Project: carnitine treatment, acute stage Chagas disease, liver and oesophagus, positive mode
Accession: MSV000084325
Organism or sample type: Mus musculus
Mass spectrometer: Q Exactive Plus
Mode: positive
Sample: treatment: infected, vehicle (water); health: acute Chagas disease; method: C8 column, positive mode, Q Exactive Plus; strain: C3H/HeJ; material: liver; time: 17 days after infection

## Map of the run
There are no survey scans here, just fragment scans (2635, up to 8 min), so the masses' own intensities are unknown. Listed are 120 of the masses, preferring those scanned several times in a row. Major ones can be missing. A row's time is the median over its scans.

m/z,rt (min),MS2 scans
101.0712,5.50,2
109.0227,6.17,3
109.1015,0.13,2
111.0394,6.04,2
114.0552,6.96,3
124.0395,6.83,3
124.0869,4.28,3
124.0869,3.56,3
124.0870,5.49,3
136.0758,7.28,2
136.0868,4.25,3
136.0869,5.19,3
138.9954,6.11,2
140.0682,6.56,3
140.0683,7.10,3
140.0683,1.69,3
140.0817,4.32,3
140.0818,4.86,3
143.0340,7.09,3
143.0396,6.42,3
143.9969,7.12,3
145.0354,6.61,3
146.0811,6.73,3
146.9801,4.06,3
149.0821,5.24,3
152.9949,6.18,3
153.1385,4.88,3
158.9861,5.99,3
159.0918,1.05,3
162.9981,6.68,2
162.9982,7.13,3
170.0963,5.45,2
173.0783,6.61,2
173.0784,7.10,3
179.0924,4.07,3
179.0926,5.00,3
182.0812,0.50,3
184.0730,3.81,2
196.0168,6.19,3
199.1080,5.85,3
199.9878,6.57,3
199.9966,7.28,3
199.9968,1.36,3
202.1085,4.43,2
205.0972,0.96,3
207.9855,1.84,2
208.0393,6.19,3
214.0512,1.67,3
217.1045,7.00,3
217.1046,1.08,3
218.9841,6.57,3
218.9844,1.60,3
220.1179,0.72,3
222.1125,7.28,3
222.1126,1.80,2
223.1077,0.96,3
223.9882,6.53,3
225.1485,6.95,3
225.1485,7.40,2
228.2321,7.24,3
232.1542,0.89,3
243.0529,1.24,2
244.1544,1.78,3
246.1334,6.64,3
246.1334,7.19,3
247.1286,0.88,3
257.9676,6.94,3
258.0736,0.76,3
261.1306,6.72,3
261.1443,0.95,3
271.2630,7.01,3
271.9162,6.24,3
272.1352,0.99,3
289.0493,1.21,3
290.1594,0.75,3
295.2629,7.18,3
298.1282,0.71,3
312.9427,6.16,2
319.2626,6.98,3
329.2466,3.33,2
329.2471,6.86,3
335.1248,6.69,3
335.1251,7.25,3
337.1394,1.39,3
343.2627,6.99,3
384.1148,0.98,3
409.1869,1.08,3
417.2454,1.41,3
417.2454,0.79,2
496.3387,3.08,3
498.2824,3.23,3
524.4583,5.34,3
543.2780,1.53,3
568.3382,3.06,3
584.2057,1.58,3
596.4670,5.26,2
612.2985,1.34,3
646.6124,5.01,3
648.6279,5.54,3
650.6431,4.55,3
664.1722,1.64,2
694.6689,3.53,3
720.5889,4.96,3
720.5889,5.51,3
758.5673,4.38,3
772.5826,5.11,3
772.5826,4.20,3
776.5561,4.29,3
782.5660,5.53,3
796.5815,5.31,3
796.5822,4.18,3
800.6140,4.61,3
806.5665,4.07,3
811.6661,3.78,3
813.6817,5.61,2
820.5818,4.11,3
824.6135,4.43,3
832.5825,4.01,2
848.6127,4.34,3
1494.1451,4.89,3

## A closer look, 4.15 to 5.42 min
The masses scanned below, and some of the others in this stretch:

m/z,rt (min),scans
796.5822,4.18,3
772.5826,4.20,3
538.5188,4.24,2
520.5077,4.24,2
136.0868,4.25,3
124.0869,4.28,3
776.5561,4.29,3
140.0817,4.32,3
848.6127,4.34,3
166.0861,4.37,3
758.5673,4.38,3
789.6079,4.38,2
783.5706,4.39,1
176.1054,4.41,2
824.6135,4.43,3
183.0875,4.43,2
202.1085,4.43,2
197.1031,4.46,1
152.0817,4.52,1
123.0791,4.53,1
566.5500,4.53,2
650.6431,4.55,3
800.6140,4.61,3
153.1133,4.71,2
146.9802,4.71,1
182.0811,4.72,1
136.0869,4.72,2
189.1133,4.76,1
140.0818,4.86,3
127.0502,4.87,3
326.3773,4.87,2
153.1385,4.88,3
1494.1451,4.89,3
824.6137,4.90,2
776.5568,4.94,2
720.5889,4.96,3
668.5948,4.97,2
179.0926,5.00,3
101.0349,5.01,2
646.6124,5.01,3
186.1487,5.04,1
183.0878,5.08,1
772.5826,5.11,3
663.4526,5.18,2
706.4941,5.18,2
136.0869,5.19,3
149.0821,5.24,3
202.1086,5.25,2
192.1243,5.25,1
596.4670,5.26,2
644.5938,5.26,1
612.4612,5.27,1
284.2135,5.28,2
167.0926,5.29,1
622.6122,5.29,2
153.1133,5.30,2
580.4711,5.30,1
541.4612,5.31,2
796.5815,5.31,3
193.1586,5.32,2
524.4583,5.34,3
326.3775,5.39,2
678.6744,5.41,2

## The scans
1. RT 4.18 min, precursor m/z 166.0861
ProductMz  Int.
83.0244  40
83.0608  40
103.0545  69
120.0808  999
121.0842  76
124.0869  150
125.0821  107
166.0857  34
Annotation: Likely Phenylalanine, NC(Cc1ccccc1)C(=O)O (C9H11NO2, [M+H]+). Estimated probability 0.89. Likely class: Carboxylic acids and derivatives.
Chance of each structure for C9H11NO2 [M+H]+:
Phenylalanine, NC(Cc1ccccc1)C(=O)O (0.89)
not listed (0.11)
Fragment ions:
103.0545: C8H7+
120.0808: C8H10N+ phenylalanine immonium
166.0857: C9H12NO2+ (precursor)

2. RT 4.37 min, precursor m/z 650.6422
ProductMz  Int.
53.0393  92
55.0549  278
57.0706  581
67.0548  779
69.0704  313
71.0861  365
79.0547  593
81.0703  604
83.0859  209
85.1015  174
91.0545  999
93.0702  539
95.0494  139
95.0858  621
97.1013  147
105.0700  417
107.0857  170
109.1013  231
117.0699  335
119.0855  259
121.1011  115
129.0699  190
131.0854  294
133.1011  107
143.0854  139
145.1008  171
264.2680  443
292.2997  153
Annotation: Likely the lipid Cer 42:1;O2 (C42H83NO3, [M+H]+). Estimated probability 0.88.
Fragment ions:
53.0393: C4H5+
55.0549: C4H7+
57.0706: C4H9+
67.0548: C5H7+
69.0704: C5H9+
71.0861: C5H11+
79.0547: C6H7+
81.0703: C6H9+
83.0859: C6H11+
85.1015: C6H13+
91.0545: C7H7+
93.0702: C7H9+
95.0494: C6H7O+
95.0858: C7H11+
97.1013: C7H13+
105.0700: C8H9+
107.0857: C8H11+
109.1013: C8H13+
117.0699: C9H9+
119.0855: C9H11+
121.1011: C9H13+
129.0699: C10H9+
131.0854: C10H11+
133.1011: C10H13+
143.0854: C11H11+
145.1008: C11H13+
264.2680: C18H34N+
292.2997: C20H38N+

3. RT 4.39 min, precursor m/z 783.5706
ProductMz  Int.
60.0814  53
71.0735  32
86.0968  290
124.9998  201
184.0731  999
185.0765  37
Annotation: Likely the lipid PC 36:4 (C44H80NO8P, [M+H]+). The selected precursor is its M+1 isotope peak. Estimated probability 0.83.

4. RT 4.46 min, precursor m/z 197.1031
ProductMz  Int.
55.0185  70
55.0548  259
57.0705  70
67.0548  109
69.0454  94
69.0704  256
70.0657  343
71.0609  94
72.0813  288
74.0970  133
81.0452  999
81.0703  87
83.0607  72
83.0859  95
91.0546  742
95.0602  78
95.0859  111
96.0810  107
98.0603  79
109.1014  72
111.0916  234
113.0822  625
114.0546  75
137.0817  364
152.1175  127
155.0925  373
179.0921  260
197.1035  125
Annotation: Ion formula probably C8H13N4O2+. Estimated probability 0.69.
Fragment ions:
55.0185: C3H3O+
55.0548: C4H7+
57.0705: C4H9+
67.0548: C5H7+
69.0454: C3H5N2+
69.0704: C5H9+
70.0657: C4H8N+
71.0609: C3H7N2+
72.0813: C4H10N+
81.0452: C4H5N2+
81.0703: C6H9+
83.0607: C4H7N2+
83.0859: C6H11+
95.0602: C5H7N2+
96.0810: C6H10N+
98.0603: C5H8NO+
111.0916: C6H11N2+
113.0822: C4H9N4+
114.0546: C5H8NO2+
137.0817: C6H9N4+
155.0925: C6H11N4O+
179.0921: C8H11N4O+
197.1035: C8H13N4O2+ (precursor)

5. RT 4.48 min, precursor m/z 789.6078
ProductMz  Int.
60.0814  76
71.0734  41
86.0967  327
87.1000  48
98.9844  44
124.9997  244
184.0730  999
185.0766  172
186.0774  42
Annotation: Fragments with one fitting formula: 86.0967 C5H12N+, 60.0814 C3H10N+. No formula scored well. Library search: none.

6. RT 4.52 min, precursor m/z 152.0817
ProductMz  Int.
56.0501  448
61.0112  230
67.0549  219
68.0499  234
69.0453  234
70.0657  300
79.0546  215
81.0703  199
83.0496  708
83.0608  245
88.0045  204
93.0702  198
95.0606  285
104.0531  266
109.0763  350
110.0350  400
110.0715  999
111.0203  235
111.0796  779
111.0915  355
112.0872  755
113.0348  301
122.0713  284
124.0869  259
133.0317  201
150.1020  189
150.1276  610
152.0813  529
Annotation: Ion formula probably C7H10N3O+. Estimated probability 0.86.
Fragment ions:
56.0501: C3H6N+
67.0549: C5H7+
68.0499: C4H6N+
69.0453: C3H5N2+
70.0657: C4H8N+
79.0546: C6H7+
81.0703: C6H9+
83.0496: C5H7O+
83.0608: C4H7N2+
95.0606: C5H7N2+
109.0763: C6H9N2+
110.0350: C4H4N3O+
110.0715: C5H8N3+
122.0713: C6H8N3+
124.0869: C6H10N3+
152.0813: C7H10N3O+ (precursor)

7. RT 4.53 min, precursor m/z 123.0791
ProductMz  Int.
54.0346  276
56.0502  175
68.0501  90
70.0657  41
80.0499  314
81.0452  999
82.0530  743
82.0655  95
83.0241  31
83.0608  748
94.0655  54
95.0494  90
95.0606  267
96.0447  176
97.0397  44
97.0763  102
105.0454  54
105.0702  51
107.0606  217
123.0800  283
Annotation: Fragments with one fitting formula: 107.0606 C6H7N2+, 105.0702 C8H9+, 95.0606 C5H7N2+, 94.0655 C6H8N+, 83.0608 C4H7N2+, 82.0655 C5H8N+, 81.0452 C4H5N2+, 80.0499 C5H6N+, 68.0501 C4H6N+, 56.0502 C3H6N+, 54.0346 C3H4N+. No formula scored well. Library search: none.

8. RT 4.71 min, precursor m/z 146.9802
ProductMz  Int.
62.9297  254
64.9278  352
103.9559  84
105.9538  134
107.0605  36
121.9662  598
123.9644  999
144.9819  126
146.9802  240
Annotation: Likely inorganic or metal-containing ion. Estimated probability 0.80.

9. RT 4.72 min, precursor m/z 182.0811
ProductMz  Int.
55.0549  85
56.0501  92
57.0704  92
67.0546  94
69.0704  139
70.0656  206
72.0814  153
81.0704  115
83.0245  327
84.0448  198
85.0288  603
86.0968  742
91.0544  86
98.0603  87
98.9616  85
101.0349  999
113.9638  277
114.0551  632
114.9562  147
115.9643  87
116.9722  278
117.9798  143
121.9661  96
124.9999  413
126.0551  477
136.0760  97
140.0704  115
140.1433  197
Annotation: Ion C9H12NO3+, likely [M+H]+ of C9H11NO3; structure open.

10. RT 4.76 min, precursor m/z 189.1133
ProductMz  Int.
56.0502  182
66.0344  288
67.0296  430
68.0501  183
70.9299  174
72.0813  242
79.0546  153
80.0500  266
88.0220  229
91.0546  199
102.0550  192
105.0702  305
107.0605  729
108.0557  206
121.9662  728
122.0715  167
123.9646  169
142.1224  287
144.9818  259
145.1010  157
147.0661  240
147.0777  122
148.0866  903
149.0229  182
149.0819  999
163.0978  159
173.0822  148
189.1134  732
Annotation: Ion formula probably C10H13N4+. Another ion of the same compound would help confirm this. Estimated probability 0.86.
Fragment ions:
56.0502: C3H6N+
66.0344: C4H4N+
67.0296: C3H3N2+
68.0501: C4H6N+
72.0813: C4H10N+
79.0546: C6H7+
80.0500: C5H6N+
91.0546: C7H7+
105.0702: C8H9+
107.0605: C6H7N2+
108.0557: C5H6N3+
122.0715: C6H8N3+
147.0661: C7H7N4+
148.0866: C8H10N3+
149.0819: C7H9N4+
163.0978: C8H11N4+
173.0822: C9H9N4+
189.1134: C10H13N4+ (precursor)

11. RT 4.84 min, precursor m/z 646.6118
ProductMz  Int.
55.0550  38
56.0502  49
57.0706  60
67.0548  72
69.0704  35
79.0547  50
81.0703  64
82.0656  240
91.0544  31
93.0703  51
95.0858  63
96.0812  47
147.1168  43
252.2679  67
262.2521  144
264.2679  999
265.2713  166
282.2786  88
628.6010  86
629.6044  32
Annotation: Fragments are those of a ceramide. Mass fits Cer 18:1;O2/24:2, C42H79NO3, as [M+H]+.
Fragment ions:
56.0502: C3H6N+
57.0706: C4H9+
67.0548: C5H7+
79.0547: C6H7+
81.0703: C6H9+
82.0656: C5H8N+
93.0703: C7H9+
95.0858: C7H11+
96.0812: C6H10N+
147.1168: C11H15+
252.2679: C17H34N+
262.2521: C18H32N+
264.2679: C18H34N+
282.2786: C18H36NO+
628.6010: C42H78NO2+

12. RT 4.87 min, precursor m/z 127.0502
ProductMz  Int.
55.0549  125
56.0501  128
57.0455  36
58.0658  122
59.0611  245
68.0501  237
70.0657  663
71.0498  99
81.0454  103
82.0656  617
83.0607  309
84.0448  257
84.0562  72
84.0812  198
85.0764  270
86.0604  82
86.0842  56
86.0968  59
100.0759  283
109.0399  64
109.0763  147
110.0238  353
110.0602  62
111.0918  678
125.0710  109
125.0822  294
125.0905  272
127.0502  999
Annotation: Ion C5H7N2O2+, likely [M+H]+ of C5H6N2O2; structure open.

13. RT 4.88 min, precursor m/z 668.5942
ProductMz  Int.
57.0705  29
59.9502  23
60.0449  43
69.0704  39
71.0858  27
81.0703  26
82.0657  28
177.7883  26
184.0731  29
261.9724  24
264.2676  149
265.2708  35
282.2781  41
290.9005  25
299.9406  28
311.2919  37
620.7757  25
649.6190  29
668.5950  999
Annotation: Elutes with scan 11, and together they fit one molecule, C42H79NO3, as [M+H]+ there and [M+Na]+ here. Tentatively the lipid Cer 42:3;O2 (C42H79NO3, [M+Na]+). A better scan would help confirm this. Estimated probability 0.67.
Fragment ions:
57.0705: C4H9+
60.0449: C2H6NO+
69.0704: C5H9+
71.0858: C5H11+
81.0703: C6H9+
82.0657: C5H8N+
282.2781: C18H36NO+
668.5950: C42H79NNaO3+ (precursor)

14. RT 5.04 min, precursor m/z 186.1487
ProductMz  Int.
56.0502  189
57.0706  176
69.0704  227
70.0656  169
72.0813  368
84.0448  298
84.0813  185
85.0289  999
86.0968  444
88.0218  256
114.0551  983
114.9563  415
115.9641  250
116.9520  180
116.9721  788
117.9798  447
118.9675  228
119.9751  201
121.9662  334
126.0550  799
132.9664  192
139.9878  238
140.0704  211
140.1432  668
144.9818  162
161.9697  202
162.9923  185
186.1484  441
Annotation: Ion C10H20NO2+, likely [M+H]+ of C10H19NO2; structure open.

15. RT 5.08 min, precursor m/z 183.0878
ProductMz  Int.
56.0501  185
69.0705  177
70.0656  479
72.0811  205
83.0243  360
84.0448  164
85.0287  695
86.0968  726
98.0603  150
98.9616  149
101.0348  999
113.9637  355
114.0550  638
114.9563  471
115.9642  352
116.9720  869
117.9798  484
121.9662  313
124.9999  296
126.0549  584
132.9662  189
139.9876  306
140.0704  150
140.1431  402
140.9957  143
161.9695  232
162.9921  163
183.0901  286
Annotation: Fragments with one fitting formula: 114.0550 C5H8NO2+, 101.0348 C3H5N2O2+, 86.0968 C5H12N+, 84.0448 C4H6NO+, 83.0243 C3H3N2O+, 72.0811 C4H10N+, 70.0656 C4H8N+, 56.0501 C3H6N+. Possible markers: 86.0968 (leucine or isoleucine immonium), 84.0448 (glutamate or glutamine fragment), 70.0656 (proline immonium). No formula scored well. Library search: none.

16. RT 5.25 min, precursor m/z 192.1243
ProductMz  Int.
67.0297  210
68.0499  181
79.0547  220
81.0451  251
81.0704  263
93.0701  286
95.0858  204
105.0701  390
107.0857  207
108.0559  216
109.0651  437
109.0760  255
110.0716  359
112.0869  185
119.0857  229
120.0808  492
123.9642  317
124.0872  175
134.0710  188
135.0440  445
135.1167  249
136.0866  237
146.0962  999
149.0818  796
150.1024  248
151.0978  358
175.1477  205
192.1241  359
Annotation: Ion formula probably C9H14N5+. A better scan would help confirm this. Estimated probability 0.76.
Fragment ions:
67.0297: C3H3N2+
68.0499: C4H6N+
79.0547: C6H7+
81.0451: C4H5N2+
81.0704: C6H9+
108.0559: C5H6N3+
109.0760: C6H9N2+
110.0716: C5H8N3+
112.0869: C5H10N3+
124.0872: C6H10N3+
134.0710: C7H8N3+
136.0866: C7H10N3+
149.0818: C7H9N4+
150.1024: C8H12N3+
151.0978: C7H11N4+
192.1241: C9H14N5+ (precursor)

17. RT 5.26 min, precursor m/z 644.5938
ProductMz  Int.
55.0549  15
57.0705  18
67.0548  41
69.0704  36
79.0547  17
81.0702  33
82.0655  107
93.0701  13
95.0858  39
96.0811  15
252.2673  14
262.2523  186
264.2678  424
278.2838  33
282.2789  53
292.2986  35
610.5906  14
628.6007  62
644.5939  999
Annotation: Tentatively the lipid Cer 40:1;O2 (C40H79NO3, [M+Na]+). Estimated probability 0.56.
Fragment ions:
57.0705: C4H9+
67.0548: C5H7+
69.0704: C5H9+
81.0702: C6H9+
82.0655: C5H8N+
95.0858: C7H11+
282.2789: C18H36NO+
644.5939: C40H79NNaO3+ (precursor)

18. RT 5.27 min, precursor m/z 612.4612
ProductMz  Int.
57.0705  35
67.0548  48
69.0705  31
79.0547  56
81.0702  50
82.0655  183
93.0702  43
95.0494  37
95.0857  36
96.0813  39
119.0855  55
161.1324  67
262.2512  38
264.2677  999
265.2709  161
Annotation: Tentative formulas, best first: C38H62NO5+, score 0.50. Under C38H62NO5+: assigned ions: 264.2677 C18H34N+, 161.1324 C12H17+, 119.0855 C9H11+, 93.0702 C7H9+, 81.0702 C6H9+, 79.0547 C6H7+, 67.0548 C5H7+. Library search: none.

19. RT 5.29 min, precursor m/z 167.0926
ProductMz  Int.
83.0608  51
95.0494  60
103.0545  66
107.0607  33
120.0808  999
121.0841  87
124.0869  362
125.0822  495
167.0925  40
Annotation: Composition C7H11N4O+; not identified further. Much of the strong signal is not assigned to this ion.

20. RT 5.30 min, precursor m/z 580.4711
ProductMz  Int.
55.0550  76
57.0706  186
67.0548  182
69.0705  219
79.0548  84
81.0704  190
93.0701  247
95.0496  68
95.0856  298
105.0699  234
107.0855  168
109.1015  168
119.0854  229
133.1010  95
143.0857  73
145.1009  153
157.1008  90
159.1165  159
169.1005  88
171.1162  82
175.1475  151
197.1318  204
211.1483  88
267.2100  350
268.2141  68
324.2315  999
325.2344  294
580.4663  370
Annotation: Tentative formulas, best first: C38H62NO3+, score 0.71. Under C38H62NO3+: fragments: 324.2315 C22H30NO+, 267.2100 C20H27+, 211.1483 C16H19+, 197.1318 C15H17+, 175.1475 C13H19+, 171.1162 C13H15+, 169.1005 C13H13+, 159.1165 C12H15+, 157.1008 C12H13+, 145.1009 C11H13+, 143.0857 C11H11+, 133.1010 C10H13+, 119.0854 C9H11+, 109.1015 C8H13+, 107.0855 C8H11+, 105.0699 C8H9+, 95.0856 C7H11+, 95.0496 C6H7O+, 93.0701 C7H9+, 81.0704 C6H9+, 79.0548 C6H7+, 69.0705 C5H9+, 67.0548 C5H7+, 57.0706 C4H9+, 55.0550 C4H7+. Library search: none.

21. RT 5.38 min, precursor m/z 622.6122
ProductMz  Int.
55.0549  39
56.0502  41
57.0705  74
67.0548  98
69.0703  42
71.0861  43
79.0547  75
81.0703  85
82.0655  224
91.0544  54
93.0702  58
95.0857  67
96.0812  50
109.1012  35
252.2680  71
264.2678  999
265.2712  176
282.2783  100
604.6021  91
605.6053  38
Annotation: Comes out with scan 17, and the two masses fit one molecule, C40H79NO3, as [M+Na]+ there and [M+H]+ here. [M+H]+ of Cer 18:1;O2/22:0, C40H79NO3 (rule-based lipid annotation).
Fragment ions:
56.0502: C3H6N+
57.0705: C4H9+
67.0548: C5H7+
69.0703: C5H9+
71.0861: C5H11+
79.0547: C6H7+
81.0703: C6H9+
82.0655: C5H8N+
91.0544: C7H7+
93.0702: C7H9+
95.0857: C7H11+
96.0812: C6H10N+
252.2680: C17H34N+
264.2678: C18H34N+
282.2783: C18H36NO+
604.6021: C40H78NO2+

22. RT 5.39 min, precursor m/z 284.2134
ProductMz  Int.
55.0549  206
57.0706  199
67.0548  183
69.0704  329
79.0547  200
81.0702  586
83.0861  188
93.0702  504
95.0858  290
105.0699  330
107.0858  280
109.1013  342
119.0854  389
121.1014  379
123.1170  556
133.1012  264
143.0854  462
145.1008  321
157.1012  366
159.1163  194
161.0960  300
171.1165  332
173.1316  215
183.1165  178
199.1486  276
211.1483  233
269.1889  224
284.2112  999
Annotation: Fragments with one fitting formula: 171.1165 C13H15+, 159.1163 C12H15+, 157.1012 C12H13+, 145.1008 C11H13+, 143.0854 C11H11+, 133.1012 C10H13+, 123.1170 C9H15+, 121.1014 C9H13+, 119.0854 C9H11+, 109.1013 C8H13+, 107.0858 C8H11+, 105.0699 C8H9+, 95.0858 C7H11+, 93.0702 C7H9+, 83.0861 C6H11+, 81.0702 C6H9+, 79.0547 C6H7+, 69.0704 C5H9+, 67.0548 C5H7+, 57.0706 C4H9+, 55.0549 C4H7+. No formula scored well. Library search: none. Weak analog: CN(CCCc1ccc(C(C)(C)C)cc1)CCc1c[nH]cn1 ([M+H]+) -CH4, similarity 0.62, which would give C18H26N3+.

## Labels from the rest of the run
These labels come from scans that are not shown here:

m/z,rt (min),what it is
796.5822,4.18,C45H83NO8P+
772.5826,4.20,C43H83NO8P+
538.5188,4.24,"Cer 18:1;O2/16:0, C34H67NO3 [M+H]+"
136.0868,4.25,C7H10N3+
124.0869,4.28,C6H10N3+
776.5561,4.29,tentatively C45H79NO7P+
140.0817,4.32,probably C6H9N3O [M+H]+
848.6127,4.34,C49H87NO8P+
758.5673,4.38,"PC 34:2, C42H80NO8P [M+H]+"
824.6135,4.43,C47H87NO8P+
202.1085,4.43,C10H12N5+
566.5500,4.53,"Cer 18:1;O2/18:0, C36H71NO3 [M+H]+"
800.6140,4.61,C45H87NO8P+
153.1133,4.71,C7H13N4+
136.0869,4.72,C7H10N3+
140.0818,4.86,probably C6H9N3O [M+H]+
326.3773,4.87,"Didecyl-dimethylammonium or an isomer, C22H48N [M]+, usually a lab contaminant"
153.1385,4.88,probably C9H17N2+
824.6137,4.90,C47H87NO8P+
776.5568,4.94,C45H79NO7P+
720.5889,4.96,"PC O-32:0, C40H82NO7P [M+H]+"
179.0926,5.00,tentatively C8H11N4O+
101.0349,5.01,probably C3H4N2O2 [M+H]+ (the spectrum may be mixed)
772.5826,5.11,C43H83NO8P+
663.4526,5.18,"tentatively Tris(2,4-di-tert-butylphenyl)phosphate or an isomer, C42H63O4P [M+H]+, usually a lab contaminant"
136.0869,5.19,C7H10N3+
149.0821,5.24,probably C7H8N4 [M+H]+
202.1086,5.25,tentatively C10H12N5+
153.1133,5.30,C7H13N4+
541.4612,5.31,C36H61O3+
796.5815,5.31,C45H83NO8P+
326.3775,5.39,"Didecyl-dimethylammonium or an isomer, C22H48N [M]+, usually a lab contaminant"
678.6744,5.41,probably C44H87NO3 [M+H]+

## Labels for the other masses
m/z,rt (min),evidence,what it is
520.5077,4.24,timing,probably [M+H-H2O]+ of the molecule that gives 538.5188 (Cer 18:1;O2/16:0)
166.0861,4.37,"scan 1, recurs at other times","likely Phenylalanine, C9H11NO2 [M+H]+ (perhaps background, or a peak's tail)"
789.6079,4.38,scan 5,not assigned
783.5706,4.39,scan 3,perhaps an isotope peak of C44H81NO8P+
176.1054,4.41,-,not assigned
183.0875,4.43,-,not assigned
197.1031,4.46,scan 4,tentatively C8H13N4O2+
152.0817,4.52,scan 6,tentatively C7H10N3O+
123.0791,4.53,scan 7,not assigned
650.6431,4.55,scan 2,"likely Cer 42:1;O2, C42H83NO3 [M+H]+"
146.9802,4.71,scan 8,probably an inorganic or metal-containing ion
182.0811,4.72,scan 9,probably C9H11NO3 [M+H]+
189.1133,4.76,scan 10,tentatively C10H13N4+
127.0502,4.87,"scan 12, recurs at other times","probably C5H6N2O2 [M+H]+ (perhaps background, or a peak's tail)"
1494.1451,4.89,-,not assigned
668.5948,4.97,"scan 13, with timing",probably [M+Na]+ of the molecule that gives 646.6124 (Cer 18:1;O2/24:2)
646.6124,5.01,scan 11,"Cer 18:1;O2/24:2, C42H79NO3 [M+H]+"
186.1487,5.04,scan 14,probably C10H19NO2 [M+H]+
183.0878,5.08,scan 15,not assigned
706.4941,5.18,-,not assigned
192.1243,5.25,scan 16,tentatively C9H14N5+
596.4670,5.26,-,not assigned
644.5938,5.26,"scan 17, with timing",probably [M+Na]+ of the molecule that gives 622.6122 (Cer 18:1;O2/22:0)
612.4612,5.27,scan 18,not assigned
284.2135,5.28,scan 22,not assigned
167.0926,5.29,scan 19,probably C7H11N4O+ (the spectrum may be mixed)
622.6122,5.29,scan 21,"Cer 18:1;O2/22:0, C40H79NO3 [M+H]+"
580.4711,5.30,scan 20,not assigned
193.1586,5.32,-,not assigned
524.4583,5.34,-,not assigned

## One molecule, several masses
- At 4.24 min, 2 masses probably come from one molecule, Cer 18:1;O2/16:0 (C34H67NO3): 538.5188 [M+H]+ and 520.5077 [M+H-H2O]+.
- At 5.01 min, 2 masses probably come from one molecule, Cer 18:1;O2/24:2 (C42H79NO3): 646.6124 [M+H]+ and 668.5948 [M+Na]+.
- At 5.29 min, 2 masses probably come from one molecule, Cer 18:1;O2/22:0 (C40H79NO3): 622.6122 [M+H]+ and 644.5938 [M+Na]+.